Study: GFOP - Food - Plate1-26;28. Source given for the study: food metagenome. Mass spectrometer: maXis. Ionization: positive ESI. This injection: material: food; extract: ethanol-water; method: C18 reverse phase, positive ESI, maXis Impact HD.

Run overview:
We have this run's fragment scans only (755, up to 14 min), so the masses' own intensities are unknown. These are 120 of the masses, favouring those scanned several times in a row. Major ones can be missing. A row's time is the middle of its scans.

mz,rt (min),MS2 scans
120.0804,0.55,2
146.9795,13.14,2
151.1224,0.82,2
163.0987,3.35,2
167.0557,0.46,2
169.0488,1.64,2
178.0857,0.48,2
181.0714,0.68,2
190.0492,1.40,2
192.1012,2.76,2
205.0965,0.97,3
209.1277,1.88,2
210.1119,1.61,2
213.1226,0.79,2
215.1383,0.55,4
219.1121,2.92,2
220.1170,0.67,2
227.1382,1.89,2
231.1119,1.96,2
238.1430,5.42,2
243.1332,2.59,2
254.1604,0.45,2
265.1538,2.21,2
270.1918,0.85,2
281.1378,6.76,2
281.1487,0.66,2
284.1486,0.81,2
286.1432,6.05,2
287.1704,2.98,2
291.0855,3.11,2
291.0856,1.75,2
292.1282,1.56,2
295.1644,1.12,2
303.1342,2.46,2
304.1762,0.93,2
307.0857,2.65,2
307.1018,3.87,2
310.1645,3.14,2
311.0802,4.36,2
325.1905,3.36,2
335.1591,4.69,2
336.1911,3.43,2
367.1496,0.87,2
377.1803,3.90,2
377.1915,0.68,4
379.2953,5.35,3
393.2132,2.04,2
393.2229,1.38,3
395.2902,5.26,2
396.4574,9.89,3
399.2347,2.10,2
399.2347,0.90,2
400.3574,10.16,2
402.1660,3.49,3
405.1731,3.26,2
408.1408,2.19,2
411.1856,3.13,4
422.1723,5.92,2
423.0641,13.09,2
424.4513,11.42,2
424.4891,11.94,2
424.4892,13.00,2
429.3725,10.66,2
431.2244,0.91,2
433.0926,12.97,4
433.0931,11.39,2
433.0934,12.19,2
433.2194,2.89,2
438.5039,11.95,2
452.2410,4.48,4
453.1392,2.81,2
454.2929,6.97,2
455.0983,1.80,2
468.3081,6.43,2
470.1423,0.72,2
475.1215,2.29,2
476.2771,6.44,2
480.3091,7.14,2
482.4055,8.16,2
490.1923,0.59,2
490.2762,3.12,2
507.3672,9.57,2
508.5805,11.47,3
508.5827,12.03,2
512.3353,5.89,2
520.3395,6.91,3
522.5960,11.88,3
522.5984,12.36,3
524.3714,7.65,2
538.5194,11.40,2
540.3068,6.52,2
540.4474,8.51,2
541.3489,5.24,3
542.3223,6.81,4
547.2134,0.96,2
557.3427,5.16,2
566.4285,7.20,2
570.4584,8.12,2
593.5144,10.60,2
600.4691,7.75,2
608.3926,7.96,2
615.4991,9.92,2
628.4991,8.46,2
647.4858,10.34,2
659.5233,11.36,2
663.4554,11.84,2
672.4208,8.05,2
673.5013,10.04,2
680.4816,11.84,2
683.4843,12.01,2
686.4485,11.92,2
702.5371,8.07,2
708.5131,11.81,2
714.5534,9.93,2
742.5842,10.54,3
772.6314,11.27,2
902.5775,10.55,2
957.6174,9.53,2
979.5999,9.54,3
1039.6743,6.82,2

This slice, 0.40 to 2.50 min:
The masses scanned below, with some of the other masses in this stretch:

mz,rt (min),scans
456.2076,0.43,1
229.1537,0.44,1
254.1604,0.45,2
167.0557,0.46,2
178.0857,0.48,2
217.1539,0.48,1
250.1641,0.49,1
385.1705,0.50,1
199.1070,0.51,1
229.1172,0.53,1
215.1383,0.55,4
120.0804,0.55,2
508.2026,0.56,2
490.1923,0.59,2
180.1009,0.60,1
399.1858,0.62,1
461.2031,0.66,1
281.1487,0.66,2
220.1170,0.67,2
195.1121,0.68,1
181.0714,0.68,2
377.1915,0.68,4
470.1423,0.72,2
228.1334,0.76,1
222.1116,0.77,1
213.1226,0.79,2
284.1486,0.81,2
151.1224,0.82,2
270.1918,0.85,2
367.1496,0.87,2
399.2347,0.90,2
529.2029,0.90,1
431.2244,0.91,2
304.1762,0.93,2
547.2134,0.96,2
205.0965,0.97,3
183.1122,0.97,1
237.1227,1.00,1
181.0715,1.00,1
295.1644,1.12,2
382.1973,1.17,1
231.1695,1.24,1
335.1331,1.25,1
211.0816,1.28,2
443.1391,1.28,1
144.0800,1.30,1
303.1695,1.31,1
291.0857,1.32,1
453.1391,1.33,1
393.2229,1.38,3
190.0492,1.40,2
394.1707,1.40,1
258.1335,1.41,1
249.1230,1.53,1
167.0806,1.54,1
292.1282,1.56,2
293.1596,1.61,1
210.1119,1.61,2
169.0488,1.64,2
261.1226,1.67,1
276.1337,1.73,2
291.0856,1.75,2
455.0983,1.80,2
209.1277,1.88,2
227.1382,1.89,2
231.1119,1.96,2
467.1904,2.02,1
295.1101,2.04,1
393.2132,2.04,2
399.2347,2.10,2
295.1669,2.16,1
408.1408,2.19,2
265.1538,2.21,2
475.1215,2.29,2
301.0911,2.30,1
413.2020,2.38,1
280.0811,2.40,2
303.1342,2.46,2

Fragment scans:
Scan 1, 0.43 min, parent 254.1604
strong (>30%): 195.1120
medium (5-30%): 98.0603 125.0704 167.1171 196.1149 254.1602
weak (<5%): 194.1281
Tentatively Verpacamide A, NC(N)=NCCCC1NC(=O)C2CCCN2C1=O or a related isomer (C11H19N5O2, [M+H]+). (p = 0.68)

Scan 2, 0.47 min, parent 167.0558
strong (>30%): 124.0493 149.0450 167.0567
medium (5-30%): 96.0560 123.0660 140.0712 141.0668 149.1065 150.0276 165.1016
Losses from the precursor: H2O to 149.0450, HNCO to 124.0493, CO2 to 123.0660. C6H7N4O2+; most likely C6H6N4O2 as [M+H]+. No structure assigned. This scan alone may not settle the call. (p = 0.81).
Chance of each structure for C6H6N4O2 [M+H]+: 7-methylxanthine, Cn1cnc2nc(O)nc(O)c21 (0.21); 8-Methylxanthine, Cc1nc2[nH]c(=O)[nH]c(=O)c2[nH]1 (0.07); 9-Methylxanthine, Cn1cnc2c(=O)[nH]c(=O)[nH]c21 (0.04); none of these (0.68)

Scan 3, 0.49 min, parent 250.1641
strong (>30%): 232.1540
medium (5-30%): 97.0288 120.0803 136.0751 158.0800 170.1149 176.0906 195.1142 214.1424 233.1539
Losses from the precursor: H2O to 232.1540, 2 H2O to 214.1424. C11H24NO5+; most likely C11H23NO5 as [M+H]+. No structure assigned. This scan alone may not settle the call. (p = 0.70)

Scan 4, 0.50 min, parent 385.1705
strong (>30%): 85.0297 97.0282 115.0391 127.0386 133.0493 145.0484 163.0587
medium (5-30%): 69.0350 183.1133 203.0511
Assigned ions: 163.0587 C6H11O5+, 145.0484 C6H9O4+, 133.0493 C5H9O4+, 127.0386 C6H7O3+, 115.0391 C5H7O3+, 97.0282 C5H5O2+. Tentative composition C15H29O11+. (p = 0.82)

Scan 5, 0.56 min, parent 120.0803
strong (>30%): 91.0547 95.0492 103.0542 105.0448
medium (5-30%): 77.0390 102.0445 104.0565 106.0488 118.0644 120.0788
Losses from the precursor: NH3 to 103.0542. The ion is C8H10N+. This scan alone may not settle the call. (p = 0.98)

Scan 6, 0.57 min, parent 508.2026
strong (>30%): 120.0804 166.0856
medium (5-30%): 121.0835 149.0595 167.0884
Tentative composition C21H34NO13+. This ion alone may not settle the call. (p = 0.88)

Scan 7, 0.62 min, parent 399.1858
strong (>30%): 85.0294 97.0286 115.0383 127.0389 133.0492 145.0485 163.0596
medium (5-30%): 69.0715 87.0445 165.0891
Fragment formulas: 145.0485 C6H9O4+, 133.0492 C5H9O4+, 115.0383 C5H7O3+. Tentative composition C16H31O11+. (p = 0.57)

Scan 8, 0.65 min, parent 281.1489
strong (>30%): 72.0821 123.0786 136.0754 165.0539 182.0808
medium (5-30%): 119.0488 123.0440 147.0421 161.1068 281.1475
Peaks explained: 165.0539 C9H9O3+, 136.0754 C8H10NO+. C14H21N2O4+; most likely C14H20N2O4 as [M+H]+. No structure assigned. (p = 0.94)

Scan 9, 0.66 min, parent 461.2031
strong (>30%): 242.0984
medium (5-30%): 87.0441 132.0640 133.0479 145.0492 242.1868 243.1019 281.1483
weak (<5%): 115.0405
Low-mass fragments fit 132.0640 C5H10NO3+, 87.0441 C4H7O2+. Ranked ion formulas (unconfirmed): C22H29N4O7+, score 0.08. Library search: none.

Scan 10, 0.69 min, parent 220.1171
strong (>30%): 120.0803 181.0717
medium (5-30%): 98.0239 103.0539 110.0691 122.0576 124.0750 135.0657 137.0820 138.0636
Tentatively pantothenic acid, CC(C)(CO)C(O)C(=O)NCCC(=O)O or a related isomer (C9H17NO5, [M+H]+). (p = 0.59).
Chance of each structure for C9H17NO5 [M+H]+: pantothenic acid, CC(C)(CO)C(O)C(=O)NCCC(=O)O (0.36); none of these (0.64)

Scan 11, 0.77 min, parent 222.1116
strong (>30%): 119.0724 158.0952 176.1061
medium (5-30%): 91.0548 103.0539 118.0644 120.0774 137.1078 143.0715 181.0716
Losses from the precursor: CH2O2 to 176.1061, CH2O2 + H2O to 158.0952. Assigned ions: 176.1061 C11H14NO+, 158.0952 C11H12N+, 118.0644 C8H8N+, 103.0539 C8H7+, 91.0548 C7H7+. Tentatively 2-(2-oxopropylamino)-3-phenylpropanoic acid, CC(=O)CNC(Cc1ccccc1)C(=O)O (C12H15NO3, [M+H]+). (p = 0.61).
Chance of each structure for C12H15NO3 [M+H]+: 2-(2-oxopropylamino)-3-phenylpropanoic acid, CC(=O)CNC(Cc1ccccc1)C(=O)O (0.61); none of these (0.39)

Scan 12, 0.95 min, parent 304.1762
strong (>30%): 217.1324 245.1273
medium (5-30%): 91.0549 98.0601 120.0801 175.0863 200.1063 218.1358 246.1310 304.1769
Fragment formulas: 245.1273 C14H17N2O2+, 217.1324 C13H17N2O+. Likely N=C(N)NCCCC1NC(=O)C(Cc2ccccc2)NC1=O or a close isomer (C15H21N5O2, [M+H]+). (p = 0.79)

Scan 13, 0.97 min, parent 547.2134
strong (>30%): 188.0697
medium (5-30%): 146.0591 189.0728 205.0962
Tentative composition C23H35N2O13+. This ion alone may not settle the call. (p = 0.81)

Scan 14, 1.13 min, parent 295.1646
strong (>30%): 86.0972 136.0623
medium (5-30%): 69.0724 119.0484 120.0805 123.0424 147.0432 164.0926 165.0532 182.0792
Peaks explained: 182.0792 C9H12NO3+, 123.0424 C7H7O2+, 120.0805 C8H10N+, 86.0972 C5H12N+. Tentatively H-Leu-Tyr-OH, CC(C)CC(N)C(=O)NC(Cc1ccc(O)cc1)C(=O)O or a related isomer (C15H22N2O4, [M+H]+). (p = 0.65).
Chance of each structure for C15H22N2O4 [M+H]+: H-Leu-Tyr-OH, CC(C)CC(N)C(=O)NC(Cc1ccc(O)cc1)C(=O)O (0.10); Ile-Tyr, CCC(C)C(N)C(=O)NC(Cc1ccc(O)cc1)C(=O)O (0.04); none of these (0.86)

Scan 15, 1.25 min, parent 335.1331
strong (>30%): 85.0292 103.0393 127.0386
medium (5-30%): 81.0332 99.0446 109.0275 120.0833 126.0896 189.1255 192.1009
Assigned ions: 127.0386 C6H7O3+, 103.0393 C4H7O3+. C14H23O9+; most likely C14H22O9 as [M+H]+. No structure assigned. (p = 0.73)

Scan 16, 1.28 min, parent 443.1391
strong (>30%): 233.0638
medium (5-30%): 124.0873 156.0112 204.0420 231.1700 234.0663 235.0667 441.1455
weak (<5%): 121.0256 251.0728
Ranked ion formulas (unconfirmed): C21H23N4O5S+, score 0.09. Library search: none.

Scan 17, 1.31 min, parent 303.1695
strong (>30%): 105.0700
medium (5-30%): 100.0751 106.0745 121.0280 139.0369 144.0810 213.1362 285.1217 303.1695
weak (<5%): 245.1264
Fragment formulas: 121.0280 C7H5O2+, 105.0700 C8H9+. Tentative composition C17H23N2O3+. (p = 0.64)

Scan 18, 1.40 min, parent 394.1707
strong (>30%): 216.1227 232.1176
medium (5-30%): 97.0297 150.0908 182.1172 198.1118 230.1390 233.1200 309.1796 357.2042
Losses from the precursor: C6H10O5 to 232.1176. Fragment formulas: 232.1176 C10H18NO5+, 230.1390 C11H20NO4+, 216.1227 C10H18NO4+, 198.1118 C10H16NO3+, 182.1172 C10H16NO2+, 150.0908 C9H12NO+. Tentatively CC(C)C(C#N)OC1OC(COC2OCC(O)(CO)C2O)C(O)C(O)C1O or a related isomer (C16H27NO10, [M+H]+). (p = 0.54)

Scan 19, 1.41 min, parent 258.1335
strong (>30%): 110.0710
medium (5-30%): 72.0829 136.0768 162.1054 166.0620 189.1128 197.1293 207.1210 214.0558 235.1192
Ranked ion formulas (unconfirmed): C12H20NO5+, score 0.41. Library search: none.

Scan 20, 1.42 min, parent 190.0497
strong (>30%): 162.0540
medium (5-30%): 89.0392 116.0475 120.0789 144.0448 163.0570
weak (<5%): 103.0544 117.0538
Losses from the precursor: CO to 162.0540, CH2O2 to 144.0448. Fragments: 162.0540 C9H8NO2+, 144.0448 C9H6NO+, 103.0544 C8H7+, 89.0392 C7H5+. [M+H]+ of C10H7NO3, probably Kynurenic acid, O=C(O)c1cc(=O)c2ccccc2[nH]1. (p = 0.78).
Chance of each structure for C10H7NO3 [M+H]+: Kynurenic acid, O=C(O)c1cc(=O)c2ccccc2[nH]1 (0.78); 8-hydroxy-2-quinolinecarboxylic acid, O=C(O)c1ccc2cccc(O)c2n1 (0.05); none of these (0.17)

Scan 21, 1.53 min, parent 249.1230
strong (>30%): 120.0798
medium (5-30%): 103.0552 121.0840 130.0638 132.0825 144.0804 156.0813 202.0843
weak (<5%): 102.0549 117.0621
Losses from the precursor: C5H7NO3 to 120.0798. Peaks explained: 156.0813 C11H10N+, 130.0638 C9H8N+, 120.0798 C8H10N+, 103.0552 C8H7+. Tentatively 2-(azetidine-3-carbonylamino)-3-phenylpropanoic acid, O=C(NC(Cc1ccccc1)C(=O)O)C1CNC1 (C13H16N2O3, [M+H]+). (p = 0.65).
Chance of each structure for C13H16N2O3 [M+H]+: 2-(azetidine-3-carbonylamino)-3-phenylpropanoic acid, O=C(NC(Cc1ccccc1)C(=O)O)C1CNC1 (0.65); none of these (0.35)

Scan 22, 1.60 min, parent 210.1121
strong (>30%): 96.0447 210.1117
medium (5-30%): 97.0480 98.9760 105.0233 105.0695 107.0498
Assigned ions: 105.0695 C8H9+, 96.0447 C5H6NO+. Tentative composition C11H16NO3+. (p = 0.58).
Chance of each structure for C11H15NO3 [M+H]+: 6-(4-oxo-1-pyridinyl)hexanoic acid, O=C(O)CCCCCn1ccc(=O)cc1 (0.11); 6-pyridin-3-yloxyhexanoic acid, O=C(O)CCCCCOc1cccnc1 (0.05); none of these (0.84)

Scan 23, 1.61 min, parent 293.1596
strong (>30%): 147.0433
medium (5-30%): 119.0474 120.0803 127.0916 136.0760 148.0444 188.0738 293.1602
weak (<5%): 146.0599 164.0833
C14H21N4O3+; most likely C14H20N4O3 as [M+H]+. No structure assigned. This scan alone may not settle the call. (p = 0.87).
Chance of each structure for C14H20N4O3 [M+H]+: N=C(N)NCC(O)CCNC(=O)C=Cc1ccc(O)cc1 (0.22); NC(N)=NCCC(O)CNC(=O)C=Cc1ccc(O)cc1 (0.03); none of these (0.75)

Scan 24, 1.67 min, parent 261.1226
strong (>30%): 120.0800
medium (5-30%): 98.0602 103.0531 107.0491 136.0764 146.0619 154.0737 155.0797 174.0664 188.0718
Assigned ions: 155.0797 C7H11N2O2+, 136.0764 C8H10NO+, 120.0800 C8H10N+, 107.0491 C7H7O+, 103.0531 C8H7+, 98.0602 C5H8NO+. Tentatively cyclo(tyrosyl-prolyl), O=C1NC(Cc2ccc(O)cc2)C(=O)N2CCCC12 or a related isomer (C14H16N2O3, [M+H]+). (p = 0.51).
Chance of each structure for C14H16N2O3 [M+H]+: cyclo(tyrosyl-prolyl), O=C1NC(Cc2ccc(O)cc2)C(=O)N2CCCC12 (0.19); none of these (0.81)

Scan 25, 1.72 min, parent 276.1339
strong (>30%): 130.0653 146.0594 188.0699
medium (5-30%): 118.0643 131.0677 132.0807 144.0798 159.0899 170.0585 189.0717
Fragments: 188.0699 C11H10NO2+, 159.0899 C10H11N2+, 146.0594 C9H8NO+, 132.0807 C9H10N+, 130.0653 C9H8N+, 118.0643 C8H8N+. Likely Alanyl-tryptophan, CC(N)C(=O)NC(Cc1c[nH]c2ccccc12)C(=O)O or a close isomer (C14H17N3O3, [M+H]+). (p = 0.71)

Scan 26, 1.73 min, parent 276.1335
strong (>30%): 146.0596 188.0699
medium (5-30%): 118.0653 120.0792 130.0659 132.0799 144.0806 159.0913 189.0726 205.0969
Assigned product ions: 188.0699 C11H10NO2+, 146.0596 C9H8NO+. Likely Alanyl-tryptophan, CC(N)C(=O)NC(Cc1c[nH]c2ccccc12)C(=O)O or a close isomer (C14H17N3O3, [M+H]+). (p = 0.71)

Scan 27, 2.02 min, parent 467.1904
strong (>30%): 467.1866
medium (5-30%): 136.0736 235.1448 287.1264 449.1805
Losses from the precursor: H2O to 449.1805, C6H12O6 to 287.1264. C21H32NaO10+; most likely C21H32O10 as [M+Na]+. No structure assigned. This scan alone may not settle the call. (p = 0.89)

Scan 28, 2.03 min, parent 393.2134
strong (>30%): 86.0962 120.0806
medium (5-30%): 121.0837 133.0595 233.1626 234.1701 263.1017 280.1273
Tentatively Leu-Phe-Asn, CC(C)CC(N)C(=O)NC(Cc1ccccc1)C(=O)NC(CC(N)=O)C(=O)O or a related isomer (C19H28N4O5, [M+H]+). (p = 0.52). Class: Polypeptides.
Chance of each structure for C19H28N4O5 [M+H]+: Leu-Phe-Asn, CC(C)CC(N)C(=O)NC(Cc1ccccc1)C(=O)NC(CC(N)=O)C(=O)O (0.08); Ile-Phe-Asn, CCC(C)C(N)C(=O)NC(Cc1ccccc1)C(=O)NC(CC(N)=O)C(=O)O (0.04); none of these (0.88)

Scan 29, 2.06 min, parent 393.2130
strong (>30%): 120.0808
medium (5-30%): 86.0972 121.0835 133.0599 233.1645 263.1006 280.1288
Peaks explained: 120.0808 C8H10N+, 86.0972 C5H12N+. Tentatively Leu-Phe-Asn, CC(C)CC(N)C(=O)NC(Cc1ccccc1)C(=O)NC(CC(N)=O)C(=O)O or a related isomer (C19H28N4O5, [M+H]+). (p = 0.52).
Chance of each structure for C19H28N4O5 [M+H]+: Leu-Phe-Asn, CC(C)CC(N)C(=O)NC(Cc1ccccc1)C(=O)NC(CC(N)=O)C(=O)O (0.08); Ile-Phe-Asn, CCC(C)C(N)C(=O)NC(Cc1ccccc1)C(=O)NC(CC(N)=O)C(=O)O (0.04); none of these (0.88)

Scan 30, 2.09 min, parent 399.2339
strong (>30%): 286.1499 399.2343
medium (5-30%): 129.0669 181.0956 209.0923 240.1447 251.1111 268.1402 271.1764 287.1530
Fragment formulas: 286.1499 C11H20N5O4+, 268.1402 C11H18N5O3+, 240.1447 C10H18N5O2+, 209.0923 C10H13N2O3+, 181.0956 C9H13N2O2+, 129.0669 C5H9N2O2+. C17H31N6O5+; most likely C17H30N6O5 as [M+H]+. No structure assigned. (p = 0.77)

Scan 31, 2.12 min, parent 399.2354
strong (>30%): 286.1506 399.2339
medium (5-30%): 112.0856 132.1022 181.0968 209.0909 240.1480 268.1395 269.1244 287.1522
Assigned product ions: 286.1506 C11H20N5O4+, 209.0909 C10H13N2O3+. C17H31N6O5+; most likely C17H30N6O5 as [M+H]+. No structure assigned. (p = 0.76)

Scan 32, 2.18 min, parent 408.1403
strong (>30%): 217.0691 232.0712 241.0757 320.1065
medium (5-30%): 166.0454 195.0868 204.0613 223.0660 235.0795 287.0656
Ranked ion formulas (unconfirmed): C19H26N3O3S2+, score 0.18. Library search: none.

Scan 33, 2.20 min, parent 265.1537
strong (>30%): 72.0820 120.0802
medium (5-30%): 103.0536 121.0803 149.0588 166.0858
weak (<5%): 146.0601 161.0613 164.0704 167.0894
Fragment formulas: 166.0858 C9H12NO2+, 164.0704 C9H10NO2+, 149.0588 C9H9O2+, 146.0601 C9H8NO+, 120.0802 C8H10N+, 103.0536 C8H7+. C14H21N2O3+; most likely C14H20N2O3 as [M+H]+. No structure assigned. (p = 0.99).
Chance of each structure for C14H20N2O3 [M+H]+: Valylphenylalanine, CC(C)C(N)C(=O)NC(Cc1ccccc1)C(=O)O (0.10); none of these (0.90)

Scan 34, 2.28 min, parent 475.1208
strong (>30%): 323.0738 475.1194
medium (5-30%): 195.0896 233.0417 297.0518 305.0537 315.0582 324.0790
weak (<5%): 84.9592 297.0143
C21H24NaO11+; most likely C21H24O11 as [M+Na]+. No structure assigned. This ion alone may not settle the call. (p = 0.88)

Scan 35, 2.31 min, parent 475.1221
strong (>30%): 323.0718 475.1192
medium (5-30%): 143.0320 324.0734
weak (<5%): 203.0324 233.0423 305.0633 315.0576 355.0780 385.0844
Tentative composition C21H24NaO11+. This ion alone may not settle the call. (p = 0.55)

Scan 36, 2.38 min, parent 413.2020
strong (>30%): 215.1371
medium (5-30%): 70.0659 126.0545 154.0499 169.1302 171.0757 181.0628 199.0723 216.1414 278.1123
Assigned ions: 215.1371 C10H19N2O3+, 171.0757 C7H11N2O3+. C18H29N4O7+; most likely C18H28N4O7 as [M+H]+. No structure assigned. (p = 0.72)

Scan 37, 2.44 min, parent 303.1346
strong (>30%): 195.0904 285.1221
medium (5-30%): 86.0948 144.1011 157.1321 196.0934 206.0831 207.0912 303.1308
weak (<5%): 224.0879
Losses from the precursor: H2O to 285.1221. Peaks explained: 285.1221 C16H17N2O3+, 207.0912 C14H11N2+, 195.0904 C13H11N2+, 144.1011 C7H14NO2+, 86.0948 C5H12N+. Tentatively Aspergillspin B, OCC(O)C(O)CC(O)c1nccc2c1[nH]c1ccccc12 (C16H18N2O4, [M+H]+). (p = 0.61). Class: Harmala alkaloids.
Chance of each structure for C16H18N2O4 [M+H]+: Aspergillspin B, OCC(O)C(O)CC(O)c1nccc2c1[nH]c1ccccc12 (0.61); none of these (0.39)

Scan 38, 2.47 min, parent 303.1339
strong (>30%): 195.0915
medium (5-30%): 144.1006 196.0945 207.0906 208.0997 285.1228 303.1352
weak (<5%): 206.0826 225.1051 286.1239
Losses from the precursor: H2O to 285.1228. Tentatively Aspergillspin B, OCC(O)C(O)CC(O)c1nccc2c1[nH]c1ccccc12 (C16H18N2O4, [M+H]+). (p = 0.62).
Chance of each structure for C16H18N2O4 [M+H]+: Aspergillspin B, OCC(O)C(O)CC(O)c1nccc2c1[nH]c1ccccc12 (0.62); none of these (0.38)

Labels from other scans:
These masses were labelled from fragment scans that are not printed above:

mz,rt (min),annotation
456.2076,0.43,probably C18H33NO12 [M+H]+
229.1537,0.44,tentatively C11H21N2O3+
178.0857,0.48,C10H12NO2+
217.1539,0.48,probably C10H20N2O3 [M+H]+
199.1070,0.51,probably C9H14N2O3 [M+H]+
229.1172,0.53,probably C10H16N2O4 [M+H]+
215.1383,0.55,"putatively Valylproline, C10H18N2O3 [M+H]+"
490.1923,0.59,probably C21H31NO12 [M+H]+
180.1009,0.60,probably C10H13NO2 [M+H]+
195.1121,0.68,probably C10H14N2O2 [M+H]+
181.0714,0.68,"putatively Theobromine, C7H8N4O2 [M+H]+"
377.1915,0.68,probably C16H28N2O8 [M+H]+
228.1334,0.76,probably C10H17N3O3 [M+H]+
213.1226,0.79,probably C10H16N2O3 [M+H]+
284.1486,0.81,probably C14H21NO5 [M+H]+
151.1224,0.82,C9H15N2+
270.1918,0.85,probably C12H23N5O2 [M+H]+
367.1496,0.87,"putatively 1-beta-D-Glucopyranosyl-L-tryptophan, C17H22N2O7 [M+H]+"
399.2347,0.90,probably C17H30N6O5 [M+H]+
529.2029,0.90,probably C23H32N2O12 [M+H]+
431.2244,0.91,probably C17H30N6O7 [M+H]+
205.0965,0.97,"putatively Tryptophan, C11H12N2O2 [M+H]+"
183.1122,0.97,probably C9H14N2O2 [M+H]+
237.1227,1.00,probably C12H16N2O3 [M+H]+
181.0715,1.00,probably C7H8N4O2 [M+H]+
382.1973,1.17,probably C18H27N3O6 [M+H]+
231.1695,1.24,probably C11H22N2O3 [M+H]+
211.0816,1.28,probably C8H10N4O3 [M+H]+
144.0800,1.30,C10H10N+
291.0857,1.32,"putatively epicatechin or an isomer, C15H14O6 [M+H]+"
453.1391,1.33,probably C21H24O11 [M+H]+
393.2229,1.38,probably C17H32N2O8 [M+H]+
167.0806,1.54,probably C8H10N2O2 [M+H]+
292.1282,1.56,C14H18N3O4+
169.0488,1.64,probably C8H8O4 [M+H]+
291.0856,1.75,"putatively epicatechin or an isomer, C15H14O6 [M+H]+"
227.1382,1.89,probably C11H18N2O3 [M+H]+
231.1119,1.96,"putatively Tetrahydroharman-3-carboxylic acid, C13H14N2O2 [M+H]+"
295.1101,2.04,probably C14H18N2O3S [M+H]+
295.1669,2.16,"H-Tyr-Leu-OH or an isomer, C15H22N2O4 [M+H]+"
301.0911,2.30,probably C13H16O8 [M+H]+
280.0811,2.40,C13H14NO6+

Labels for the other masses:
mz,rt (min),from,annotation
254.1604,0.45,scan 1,"tentatively Verpacamide A or an isomer, C11H19N5O2 [M+H]+"
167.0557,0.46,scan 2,probably C6H6N4O2 [M+H]+
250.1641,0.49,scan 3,probably C11H23NO5 [M+H]+
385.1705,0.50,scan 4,tentatively C15H29O11+
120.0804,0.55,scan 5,probably C8H10N+
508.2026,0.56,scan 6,tentatively C21H34NO13+
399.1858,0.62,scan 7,tentatively C16H31O11+
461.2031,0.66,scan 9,unknown
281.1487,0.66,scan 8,probably C14H20N2O4 [M+H]+
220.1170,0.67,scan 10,"tentatively pantothenic acid or an isomer, C9H17NO5 [M+H]+"
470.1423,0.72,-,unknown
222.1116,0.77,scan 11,"tentatively 2-(2-oxopropylamino)-3-phenylpropanoic acid, C12H15NO3 [M+H]+"
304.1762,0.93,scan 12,"likely N=C(N)NCCCC1NC(=O)C(Cc2ccccc2)NC1=O or an isomer, C15H21N5O2 [M+H]+"
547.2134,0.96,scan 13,tentatively C23H35N2O13+
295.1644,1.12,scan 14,"tentatively H-Leu-Tyr-OH or an isomer, C15H22N2O4 [M+H]+"
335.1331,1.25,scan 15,probably C14H22O9 [M+H]+
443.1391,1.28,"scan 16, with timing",probably [2M+Na]+ of the molecule that gives 211.0816 (C8H10N4O3)
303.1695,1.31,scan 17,tentatively C17H23N2O3+
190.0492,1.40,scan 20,"likely Kynurenic acid, C10H7NO3 [M+H]+"
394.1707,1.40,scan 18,"tentatively CC(C)C(C#N)OC1OC(COC2OCC(O)(CO)C2O)C(O)C(O)C1O or an isomer, C16H27NO10 [M+H]+"
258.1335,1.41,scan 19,unknown
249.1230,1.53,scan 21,"tentatively 2-(azetidine-3-carbonylamino)-3-phenylpropanoic acid, C13H16N2O3 [M+H]+"
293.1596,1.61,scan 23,probably C14H20N4O3 [M+H]+
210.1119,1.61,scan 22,tentatively C11H16NO3+
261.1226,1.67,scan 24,"tentatively cyclo(tyrosyl-prolyl) or an isomer, C14H16N2O3 [M+H]+"
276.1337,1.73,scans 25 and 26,"likely Alanyl-tryptophan or an isomer, C14H17N3O3 [M+H]+"
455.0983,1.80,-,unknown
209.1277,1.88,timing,probably [M+H-H2O]+ of the molecule that gives 227.1382 (C11H18N2O3)
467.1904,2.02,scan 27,probably C21H32O10 [M+Na]+
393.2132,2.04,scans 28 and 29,"tentatively Leu-Phe-Asn or an isomer, C19H28N4O5 [M+H]+"
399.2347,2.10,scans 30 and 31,probably C17H30N6O5 [M+H]+
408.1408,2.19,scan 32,unknown
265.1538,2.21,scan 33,probably C14H20N2O3 [M+H]+
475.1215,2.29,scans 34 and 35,probably C21H24O11 [M+Na]+
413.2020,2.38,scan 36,probably C18H28N4O7 [M+H]+
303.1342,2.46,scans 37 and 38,"tentatively Aspergillspin B, C16H18N2O4 [M+H]+"

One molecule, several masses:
- At 1.28 min, 2 masses probably come from one molecule, C8H10N4O3: 211.0816 [M+H]+ and 443.1391 [2M+Na]+.
- At 1.89 min, 2 masses probably come from one molecule, C11H18N2O3: 227.1382 [M+H]+ and 209.1277 [M+H-H2O]+.